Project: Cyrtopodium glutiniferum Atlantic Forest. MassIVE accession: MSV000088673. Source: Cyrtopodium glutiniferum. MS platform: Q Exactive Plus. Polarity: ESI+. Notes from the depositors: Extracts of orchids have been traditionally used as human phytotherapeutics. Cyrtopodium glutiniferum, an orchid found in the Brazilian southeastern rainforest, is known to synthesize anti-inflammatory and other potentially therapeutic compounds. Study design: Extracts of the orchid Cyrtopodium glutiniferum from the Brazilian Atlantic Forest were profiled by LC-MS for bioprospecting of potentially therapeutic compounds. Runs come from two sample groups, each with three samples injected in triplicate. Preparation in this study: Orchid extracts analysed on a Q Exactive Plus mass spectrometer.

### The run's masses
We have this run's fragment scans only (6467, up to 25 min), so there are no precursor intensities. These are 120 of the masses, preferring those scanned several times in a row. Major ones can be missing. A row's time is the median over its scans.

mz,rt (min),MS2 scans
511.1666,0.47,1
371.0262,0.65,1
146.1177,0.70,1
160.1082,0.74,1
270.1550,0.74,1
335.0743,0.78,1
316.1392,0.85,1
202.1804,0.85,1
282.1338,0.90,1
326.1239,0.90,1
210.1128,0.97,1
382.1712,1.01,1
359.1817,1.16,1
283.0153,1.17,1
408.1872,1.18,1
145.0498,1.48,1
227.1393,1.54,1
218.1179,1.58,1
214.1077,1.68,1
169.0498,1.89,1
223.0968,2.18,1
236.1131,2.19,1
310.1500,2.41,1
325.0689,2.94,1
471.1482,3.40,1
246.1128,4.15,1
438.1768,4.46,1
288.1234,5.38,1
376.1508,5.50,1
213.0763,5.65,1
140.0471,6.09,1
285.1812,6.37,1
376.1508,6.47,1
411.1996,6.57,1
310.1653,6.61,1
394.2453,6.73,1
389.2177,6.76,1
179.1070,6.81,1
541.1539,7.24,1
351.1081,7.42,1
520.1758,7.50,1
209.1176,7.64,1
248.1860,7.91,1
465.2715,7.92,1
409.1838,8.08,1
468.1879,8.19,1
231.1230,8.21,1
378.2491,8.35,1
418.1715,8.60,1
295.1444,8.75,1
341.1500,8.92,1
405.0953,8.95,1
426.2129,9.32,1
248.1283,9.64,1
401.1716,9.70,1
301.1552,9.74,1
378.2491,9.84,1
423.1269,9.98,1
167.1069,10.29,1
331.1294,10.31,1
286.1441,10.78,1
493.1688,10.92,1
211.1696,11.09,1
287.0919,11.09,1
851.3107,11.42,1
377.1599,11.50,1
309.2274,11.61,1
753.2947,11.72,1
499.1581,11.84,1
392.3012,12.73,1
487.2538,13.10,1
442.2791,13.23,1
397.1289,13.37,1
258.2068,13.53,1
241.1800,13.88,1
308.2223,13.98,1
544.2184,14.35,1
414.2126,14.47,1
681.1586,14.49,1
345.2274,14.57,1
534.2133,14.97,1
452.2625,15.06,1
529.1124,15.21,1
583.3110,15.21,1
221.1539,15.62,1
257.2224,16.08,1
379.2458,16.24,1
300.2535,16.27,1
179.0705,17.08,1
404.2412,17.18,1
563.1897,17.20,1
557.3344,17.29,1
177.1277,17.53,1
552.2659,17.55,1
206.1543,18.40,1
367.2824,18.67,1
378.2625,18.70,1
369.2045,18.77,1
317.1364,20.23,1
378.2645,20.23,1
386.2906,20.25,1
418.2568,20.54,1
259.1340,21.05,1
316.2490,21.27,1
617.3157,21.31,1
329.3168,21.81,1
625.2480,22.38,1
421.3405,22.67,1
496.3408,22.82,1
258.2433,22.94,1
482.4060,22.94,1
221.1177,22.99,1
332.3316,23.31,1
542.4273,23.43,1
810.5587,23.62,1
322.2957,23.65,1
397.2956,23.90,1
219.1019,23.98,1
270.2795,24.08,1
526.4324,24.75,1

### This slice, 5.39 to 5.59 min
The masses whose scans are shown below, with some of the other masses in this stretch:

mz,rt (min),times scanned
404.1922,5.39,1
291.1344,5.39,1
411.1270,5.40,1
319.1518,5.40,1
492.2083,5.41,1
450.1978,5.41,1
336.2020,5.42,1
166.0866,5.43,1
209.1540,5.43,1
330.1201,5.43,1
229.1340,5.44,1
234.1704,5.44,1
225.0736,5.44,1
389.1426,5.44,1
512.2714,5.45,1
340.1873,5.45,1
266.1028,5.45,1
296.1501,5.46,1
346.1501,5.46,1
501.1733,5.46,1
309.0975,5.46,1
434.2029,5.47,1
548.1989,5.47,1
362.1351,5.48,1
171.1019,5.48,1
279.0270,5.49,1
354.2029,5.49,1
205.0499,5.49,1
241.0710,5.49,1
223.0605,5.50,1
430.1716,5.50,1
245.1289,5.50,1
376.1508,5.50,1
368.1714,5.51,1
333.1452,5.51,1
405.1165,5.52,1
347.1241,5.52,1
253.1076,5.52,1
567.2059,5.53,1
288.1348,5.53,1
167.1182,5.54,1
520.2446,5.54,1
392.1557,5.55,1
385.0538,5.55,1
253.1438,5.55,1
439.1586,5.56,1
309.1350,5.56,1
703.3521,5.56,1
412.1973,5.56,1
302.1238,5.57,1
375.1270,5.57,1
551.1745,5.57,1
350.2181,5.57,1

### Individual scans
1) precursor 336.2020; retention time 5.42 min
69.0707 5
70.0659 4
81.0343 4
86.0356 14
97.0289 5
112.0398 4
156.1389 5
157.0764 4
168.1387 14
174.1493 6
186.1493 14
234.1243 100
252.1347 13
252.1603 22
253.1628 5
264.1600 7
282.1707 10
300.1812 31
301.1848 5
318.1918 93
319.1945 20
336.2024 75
Precursor loses H2O to 318.1918, 2 H2O to 300.1812, 3 H2O to 282.1707. Assigned product ions: 318.1918 C15H28NO6+, 300.1812 C15H26NO5+, 282.1707 C15H24NO4+, 252.1603 C14H22NO3+, 186.1493 C10H20NO2+, 168.1387 C10H18NO+. Likely formula C15H29NO7 ([M+H]+, ion C15H30NO7+). Estimated probability 0.95.

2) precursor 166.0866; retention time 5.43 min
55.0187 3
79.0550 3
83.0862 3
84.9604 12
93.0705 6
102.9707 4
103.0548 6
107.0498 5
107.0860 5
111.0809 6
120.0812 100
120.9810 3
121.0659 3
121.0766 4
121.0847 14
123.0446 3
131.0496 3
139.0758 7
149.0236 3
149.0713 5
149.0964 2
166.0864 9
Peaks explained: 139.0758 C8H11O2+, 120.0812 C8H10N+, 111.0809 C7H11O+, 107.0860 C8H11+, 103.0548 C8H7+, 93.0705 C7H9+. The ion is C9H12NO2+. Estimated probability 1.00.

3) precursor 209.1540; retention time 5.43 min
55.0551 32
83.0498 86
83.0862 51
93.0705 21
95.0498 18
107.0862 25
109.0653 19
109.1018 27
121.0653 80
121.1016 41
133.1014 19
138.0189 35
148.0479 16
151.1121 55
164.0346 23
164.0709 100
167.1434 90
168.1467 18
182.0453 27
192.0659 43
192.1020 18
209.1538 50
Precursor loses C2H2O to 167.1434. Peaks explained: 167.1434 C11H19O+, 83.0498 C5H7O+. The ion is C13H21O2+. Estimated probability 1.00.

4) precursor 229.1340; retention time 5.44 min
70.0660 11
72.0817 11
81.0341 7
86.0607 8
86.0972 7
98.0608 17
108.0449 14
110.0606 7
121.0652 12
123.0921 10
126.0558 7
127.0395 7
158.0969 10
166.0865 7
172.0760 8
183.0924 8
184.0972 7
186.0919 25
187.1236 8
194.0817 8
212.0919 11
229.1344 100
Precursor loses C2H2O to 187.1236, C2H6O to 183.0924. Ion formula probably C14H17N2O+. This spectrum alone may not be enough to confirm it. Estimated probability 0.68.

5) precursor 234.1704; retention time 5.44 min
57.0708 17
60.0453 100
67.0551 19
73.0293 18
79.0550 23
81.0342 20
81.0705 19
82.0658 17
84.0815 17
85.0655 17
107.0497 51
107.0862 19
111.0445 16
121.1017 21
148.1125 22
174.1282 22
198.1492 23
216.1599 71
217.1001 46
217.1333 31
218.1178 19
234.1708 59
Precursor loses H2O to 216.1599, 2 H2O to 198.1492. Peaks explained: 216.1599 C11H22NO3+, 198.1492 C11H20NO2+, 148.1125 C10H14N+, 107.0497 C7H7O+, 79.0550 C6H7+, 60.0453 C2H6NO+. Likely formula C11H23NO4 ([M+H]+, ion C11H24NO4+). Estimated probability 0.83.

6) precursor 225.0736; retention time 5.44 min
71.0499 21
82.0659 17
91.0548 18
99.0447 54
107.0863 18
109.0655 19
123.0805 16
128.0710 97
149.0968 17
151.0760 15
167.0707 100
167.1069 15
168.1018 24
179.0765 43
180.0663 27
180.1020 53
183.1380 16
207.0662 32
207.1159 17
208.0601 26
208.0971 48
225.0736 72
The ion is C9H14NaO5+. This ion alone may not settle the call. Much of the strong signal is not assigned to this ion.

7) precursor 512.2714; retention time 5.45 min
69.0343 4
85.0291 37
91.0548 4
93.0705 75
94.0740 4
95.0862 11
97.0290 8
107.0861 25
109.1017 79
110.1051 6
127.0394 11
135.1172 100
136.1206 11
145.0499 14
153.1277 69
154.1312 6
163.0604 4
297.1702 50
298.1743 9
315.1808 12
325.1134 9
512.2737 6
Peaks explained: 153.1277 C10H17O+, 135.1172 C10H15+, 109.1017 C8H13+, 93.0705 C7H9+. Likely formula C22H38O12 ([M+NH4]+, ion C22H42NO12+). Estimated probability 0.96.

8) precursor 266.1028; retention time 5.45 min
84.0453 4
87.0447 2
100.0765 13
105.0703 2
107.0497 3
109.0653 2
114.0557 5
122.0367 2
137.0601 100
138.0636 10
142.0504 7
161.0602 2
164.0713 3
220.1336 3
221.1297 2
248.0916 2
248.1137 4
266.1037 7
Assigned product ions: 137.0601 C8H9O2+, 100.0765 C5H10NO+. The ion is C13H16NO5+. Estimated probability 0.99.

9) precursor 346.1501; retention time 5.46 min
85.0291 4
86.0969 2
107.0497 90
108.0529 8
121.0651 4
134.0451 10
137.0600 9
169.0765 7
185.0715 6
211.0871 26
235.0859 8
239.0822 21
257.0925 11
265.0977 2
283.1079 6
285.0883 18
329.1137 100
Fragments: 137.0600 C8H9O2+, 121.0651 C8H9O+, 107.0497 C7H7O+, 85.0291 C4H5O2+. Ion formula probably C15H24NO8+.

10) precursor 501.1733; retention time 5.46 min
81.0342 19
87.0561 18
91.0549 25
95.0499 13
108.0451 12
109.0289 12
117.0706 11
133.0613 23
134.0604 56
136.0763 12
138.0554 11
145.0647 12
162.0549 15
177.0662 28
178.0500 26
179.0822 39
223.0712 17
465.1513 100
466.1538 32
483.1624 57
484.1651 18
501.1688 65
Fragments with one fitting formula: 134.0604 C8H8NO+, 95.0499 C6H7O+, 91.0549 C7H7+, 87.0561 C3H7N2O+, 81.0342 C5H5O+. Commonly read as 91.0549 (benzyl or tropylium), though other structures fit. No formula scored well. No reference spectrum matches.

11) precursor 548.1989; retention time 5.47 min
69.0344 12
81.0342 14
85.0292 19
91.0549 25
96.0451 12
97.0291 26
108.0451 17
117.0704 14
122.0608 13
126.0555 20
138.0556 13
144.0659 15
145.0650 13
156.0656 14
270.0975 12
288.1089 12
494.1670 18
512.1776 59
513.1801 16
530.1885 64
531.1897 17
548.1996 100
Ion formula probably C23H34NO14+. Estimated probability 0.79.

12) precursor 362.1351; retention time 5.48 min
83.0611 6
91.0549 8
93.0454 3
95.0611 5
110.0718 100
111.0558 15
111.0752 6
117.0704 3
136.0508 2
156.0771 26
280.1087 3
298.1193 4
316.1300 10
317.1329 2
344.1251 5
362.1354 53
Peaks explained: 156.0771 C6H10N3O2+, 111.0558 C5H7N2O+, 110.0718 C5H8N3+. Likely formula C17H19N3O6 ([M+H]+, ion C17H20N3O6+). Estimated probability 1.00.
Ranked candidates for C17H19N3O6 [M+H]+:
  O=C(CC(O)(Cc1ccccc1)C(=O)O)NC(Cc1cnc[nH]1)C(=O)O (in silico) 0.15
  something else 0.85

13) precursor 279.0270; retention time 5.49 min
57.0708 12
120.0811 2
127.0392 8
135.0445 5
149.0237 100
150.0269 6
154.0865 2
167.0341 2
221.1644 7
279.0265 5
Fragments: 149.0237 C8H5O3+, 135.0445 C8H7O2+, 127.0392 C6H7O3+, 57.0708 C4H9+. Likely formula C11H12O6 ([M+K]+, ion C11H12KO6+). Estimated probability 0.86. Class: Benzene and substituted derivatives.
Ranked candidates for C11H12O6 [M+K]+:
  2-(1,3-dihydroxypropan-2-yloxycarbonyl)benzoic acid, O=C(O)c1ccccc1C(=O)OC(CO)CO 0.08
  2-(2,3-dihydroxypropoxycarbonyl)benzoic acid, O=C(O)c1ccccc1C(=O)OCC(O)CO 0.05
  4-(2,3-dihydroxypropoxycarbonyl)benzoic acid, O=C(O)c1ccc(C(=O)OCC(O)CO)cc1 0.04
  something else 0.83

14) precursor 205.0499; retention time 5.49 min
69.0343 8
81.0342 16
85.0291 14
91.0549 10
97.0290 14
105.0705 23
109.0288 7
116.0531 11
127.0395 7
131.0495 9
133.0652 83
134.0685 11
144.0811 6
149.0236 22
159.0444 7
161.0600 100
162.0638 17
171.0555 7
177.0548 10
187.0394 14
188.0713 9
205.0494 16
Peaks explained: 187.0394 C11H7O3+, 161.0600 C10H9O2+, 149.0236 C8H5O3+, 133.0652 C9H9O+, 105.0705 C8H9+, 81.0342 C5H5O+. The ion is C11H9O4+. Estimated probability 1.00.

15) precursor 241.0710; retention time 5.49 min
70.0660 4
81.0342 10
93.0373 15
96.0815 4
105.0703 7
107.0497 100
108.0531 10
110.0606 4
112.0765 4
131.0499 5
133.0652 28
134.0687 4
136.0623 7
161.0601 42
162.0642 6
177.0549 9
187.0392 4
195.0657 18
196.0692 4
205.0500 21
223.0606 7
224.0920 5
Elutes with scan 13, and the two masses fit one molecule, C11H12O6, as [M+K]+ there and [M+H]+ here. Precursor loses 2 H2O to 205.0500, CH2O2 to 195.0657. Fragment formulas: 205.0500 C11H9O4+, 161.0601 C10H9O2+, 133.0652 C9H9O+, 107.0497 C7H7O+. [M+H]+ of C11H12O6; probably Eucomic acid, O=C(O)CC(O)(Cc1ccc(O)cc1)C(=O)O or a near isomer. Estimated probability 0.71.
Ranked candidates for C11H12O6 [M+H]+:
  Eucomic acid, O=C(O)CC(O)(Cc1ccc(O)cc1)C(=O)O 0.29
  2-hydroxy-2-[2-(4-hydroxyphenyl)ethyl]propanedioic acid, O=C(O)C(O)(CCc1ccc(O)cc1)C(=O)O 0.04
  O=C(O)C(Cc1ccc(O)c(CO)c1)C(=O)O 0.03
  something else 0.64

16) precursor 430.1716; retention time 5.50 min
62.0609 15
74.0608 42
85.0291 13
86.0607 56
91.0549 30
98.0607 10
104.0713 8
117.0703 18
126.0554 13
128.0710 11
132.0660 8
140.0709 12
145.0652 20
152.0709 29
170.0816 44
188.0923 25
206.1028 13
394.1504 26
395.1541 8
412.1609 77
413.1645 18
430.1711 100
Likely formula C19H27NO10 ([M+H]+, ion C19H28NO10+). Estimated probability 0.93.

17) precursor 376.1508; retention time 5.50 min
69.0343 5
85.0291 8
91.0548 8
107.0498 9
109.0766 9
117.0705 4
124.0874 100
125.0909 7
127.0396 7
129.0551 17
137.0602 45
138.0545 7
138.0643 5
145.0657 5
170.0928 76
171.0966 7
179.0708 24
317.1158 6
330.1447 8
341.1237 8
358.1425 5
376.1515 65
Likely formula C18H21N3O6 ([M+H]+, ion C18H22N3O6+). Estimated probability 0.84.

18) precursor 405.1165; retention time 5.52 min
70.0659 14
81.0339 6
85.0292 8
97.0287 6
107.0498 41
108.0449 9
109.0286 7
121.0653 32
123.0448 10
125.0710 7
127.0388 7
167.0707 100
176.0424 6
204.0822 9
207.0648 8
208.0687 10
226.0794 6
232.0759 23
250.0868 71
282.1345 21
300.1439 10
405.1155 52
Fragments with one fitting formula: 123.0448 C7H7O2+, 121.0653 C8H9O+, 108.0449 C6H6NO+, 107.0498 C7H7O+, 70.0659 C4H8N+. No formula scored well. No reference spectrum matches.

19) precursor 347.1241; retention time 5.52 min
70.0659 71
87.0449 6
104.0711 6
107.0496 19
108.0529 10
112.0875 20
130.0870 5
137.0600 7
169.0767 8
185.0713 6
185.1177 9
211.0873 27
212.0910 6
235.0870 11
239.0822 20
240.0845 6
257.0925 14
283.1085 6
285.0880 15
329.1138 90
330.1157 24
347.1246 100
Assigned product ions: 329.1138 C17H17N2O5+, 211.0873 C13H11N2O+, 70.0659 C4H8N+. Likely formula C17H18N2O6 ([M+H]+, ion C17H19N2O6+). Estimated probability 0.92.
Ranked candidates for C17H18N2O6 [M+H]+:
  O=C(c1nccc2c1[nH]c1ccccc12)C(O)C(O)C(O)C(O)CO (in silico) 0.12
  something else 0.88

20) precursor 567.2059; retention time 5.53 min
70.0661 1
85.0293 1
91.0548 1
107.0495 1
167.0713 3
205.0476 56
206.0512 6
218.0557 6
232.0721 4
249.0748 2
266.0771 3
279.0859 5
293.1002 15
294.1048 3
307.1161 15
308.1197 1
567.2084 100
Assigned ions: 307.1161 C14H20NaO6+, 293.1002 C13H18NaO6+, 279.0859 C12H16NaO6+, 205.0476 C9H10NaO4+. Likely formula C25H36O13 ([M+Na]+, ion C25H36NaO13+). Estimated probability 0.94.

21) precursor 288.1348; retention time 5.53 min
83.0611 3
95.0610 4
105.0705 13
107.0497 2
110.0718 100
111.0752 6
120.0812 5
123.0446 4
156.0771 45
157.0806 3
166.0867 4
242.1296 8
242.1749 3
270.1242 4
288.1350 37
Assigned product ions: 242.1296 C14H16N3O+, 156.0771 C6H10N3O2+, 110.0718 C5H8N3+, 105.0705 C8H9+. The ion is C15H18N3O3+. Estimated probability 0.99. Class: Carboxylic acids and derivatives.

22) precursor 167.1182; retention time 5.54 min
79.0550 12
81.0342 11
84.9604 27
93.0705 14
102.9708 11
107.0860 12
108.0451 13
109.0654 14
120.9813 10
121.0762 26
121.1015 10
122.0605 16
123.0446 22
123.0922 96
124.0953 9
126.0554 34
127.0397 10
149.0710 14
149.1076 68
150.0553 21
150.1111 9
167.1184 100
Precursor loses H2O to 149.1076, C2H7N to 122.0605, C2H6O to 121.0762, C3H9N to 108.0451. Assigned ions: 149.1076 C9H13N2+, 123.0922 C7H11N2+, 122.0605 C7H8NO+, 121.0762 C7H9N2+, 109.0654 C7H9O+, 93.0705 C7H9+. Likely formula C9H14N2O ([M+H]+, ion C9H15N2O+). Estimated probability 0.83.

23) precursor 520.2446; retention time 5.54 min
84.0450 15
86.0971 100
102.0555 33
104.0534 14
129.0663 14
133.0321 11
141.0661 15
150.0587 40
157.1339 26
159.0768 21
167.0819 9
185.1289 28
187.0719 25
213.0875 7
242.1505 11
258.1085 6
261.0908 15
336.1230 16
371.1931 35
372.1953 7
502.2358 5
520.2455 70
Peaks explained: 150.0587 C5H12NO2S+, 102.0555 C4H8NO2+, 86.0971 C5H12N+. Likely formula C21H37N5O8S ([M+H]+, ion C21H38N5O8S+). Estimated probability 1.00. Class: Polypeptides.

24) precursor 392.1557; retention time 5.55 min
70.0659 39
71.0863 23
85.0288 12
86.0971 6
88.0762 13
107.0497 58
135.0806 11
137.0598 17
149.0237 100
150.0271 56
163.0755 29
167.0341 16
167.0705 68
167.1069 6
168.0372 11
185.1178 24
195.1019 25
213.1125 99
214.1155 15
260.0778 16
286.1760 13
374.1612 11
Fragment formulas: 213.1125 C11H17O4+, 195.1019 C11H15O3+, 167.0705 C9H11O3+, 163.0755 C10H11O2+, 149.0237 C8H5O3+, 107.0497 C7H7O+. Ion formula probably C16H26NO10+. Estimated probability 0.79.

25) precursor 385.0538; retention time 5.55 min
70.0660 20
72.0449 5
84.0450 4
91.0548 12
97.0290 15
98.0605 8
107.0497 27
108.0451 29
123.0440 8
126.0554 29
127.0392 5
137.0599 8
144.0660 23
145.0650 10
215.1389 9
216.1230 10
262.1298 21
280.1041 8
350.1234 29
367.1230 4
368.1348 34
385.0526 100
Fragments with one fitting formula: 144.0660 C6H10NO3+, 126.0554 C6H8NO2+, 108.0451 C6H6NO+, 107.0497 C7H7O+, 97.0290 C5H5O2+. No formula scored well. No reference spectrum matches.

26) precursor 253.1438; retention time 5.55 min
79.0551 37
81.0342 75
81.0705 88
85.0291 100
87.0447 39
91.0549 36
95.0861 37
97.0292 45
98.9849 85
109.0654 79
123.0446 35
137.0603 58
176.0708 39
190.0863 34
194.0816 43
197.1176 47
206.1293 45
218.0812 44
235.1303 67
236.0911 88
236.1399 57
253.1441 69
Assigned ions: 85.0291 C4H5O2+, 81.0705 C6H9+. Ion formula probably C14H21O4+. Estimated probability 0.79.

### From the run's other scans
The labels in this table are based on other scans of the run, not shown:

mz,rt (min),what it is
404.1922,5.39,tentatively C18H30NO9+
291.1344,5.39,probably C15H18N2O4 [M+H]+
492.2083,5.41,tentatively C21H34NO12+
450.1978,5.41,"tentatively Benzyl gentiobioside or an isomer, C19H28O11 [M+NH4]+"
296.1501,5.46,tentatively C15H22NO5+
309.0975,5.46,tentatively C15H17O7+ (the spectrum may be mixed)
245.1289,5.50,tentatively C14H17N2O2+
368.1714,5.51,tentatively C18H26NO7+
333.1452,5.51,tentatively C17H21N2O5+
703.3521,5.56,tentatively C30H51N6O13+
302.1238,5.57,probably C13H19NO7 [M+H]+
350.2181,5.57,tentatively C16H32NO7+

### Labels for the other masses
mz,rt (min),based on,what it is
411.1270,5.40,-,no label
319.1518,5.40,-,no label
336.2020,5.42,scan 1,probably C15H29NO7 [M+H]+
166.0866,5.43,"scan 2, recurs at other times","C9H12NO2+ (perhaps background, or a peak's tail)"
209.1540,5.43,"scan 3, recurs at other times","C13H21O2+ (perhaps background, or a peak's tail)"
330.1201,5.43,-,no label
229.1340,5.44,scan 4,tentatively C14H17N2O+
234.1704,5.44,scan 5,probably C11H23NO4 [M+H]+
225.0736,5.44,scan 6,probably C9H14NaO5+ (the spectrum may be mixed)
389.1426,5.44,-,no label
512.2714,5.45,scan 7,probably C22H38O12 [M+NH4]+
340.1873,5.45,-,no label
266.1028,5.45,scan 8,C13H16NO5+
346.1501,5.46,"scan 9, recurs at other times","tentatively C15H24NO8+ (perhaps background, or a peak's tail)"
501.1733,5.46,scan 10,no label
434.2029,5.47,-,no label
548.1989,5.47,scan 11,tentatively C23H34NO14+
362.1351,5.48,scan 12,probably C17H19N3O6 [M+H]+
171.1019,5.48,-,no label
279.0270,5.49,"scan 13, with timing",probably [M+K]+ of the molecule that gives 241.0710 (likely Eucomic acid or an isomer)
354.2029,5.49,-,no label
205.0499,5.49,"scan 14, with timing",probably [M+H-2H2O]+ of the molecule that gives 241.0710 (likely Eucomic acid or an isomer)
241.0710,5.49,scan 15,"likely Eucomic acid or an isomer, C11H12O6 [M+H]+"
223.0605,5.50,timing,probably [M+H-H2O]+ of the molecule that gives 241.0710 (likely Eucomic acid or an isomer)
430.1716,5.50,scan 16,probably C19H27NO10 [M+H]+
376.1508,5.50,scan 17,probably C18H21N3O6 [M+H]+
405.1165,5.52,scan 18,no label
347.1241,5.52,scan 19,probably C17H18N2O6 [M+H]+
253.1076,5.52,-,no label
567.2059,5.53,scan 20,probably C25H36O13 [M+Na]+
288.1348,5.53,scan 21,C15H18N3O3+
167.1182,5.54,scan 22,probably C9H14N2O [M+H]+
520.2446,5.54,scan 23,probably C21H37N5O8S [M+H]+
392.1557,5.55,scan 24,tentatively C16H26NO10+
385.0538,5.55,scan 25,no label
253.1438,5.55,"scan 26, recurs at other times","tentatively C14H21O4+ (perhaps background, or a peak's tail)"
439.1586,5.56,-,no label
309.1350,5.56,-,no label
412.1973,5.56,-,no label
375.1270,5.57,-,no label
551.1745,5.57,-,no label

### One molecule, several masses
- At 5.49 min, 4 masses probably come from one molecule, likely Eucomic acid or an isomer (C11H12O6): 241.0710 [M+H]+, 279.0270 [M+K]+, 223.0605 [M+H-H2O]+ and 205.0499 [M+H-2H2O]+.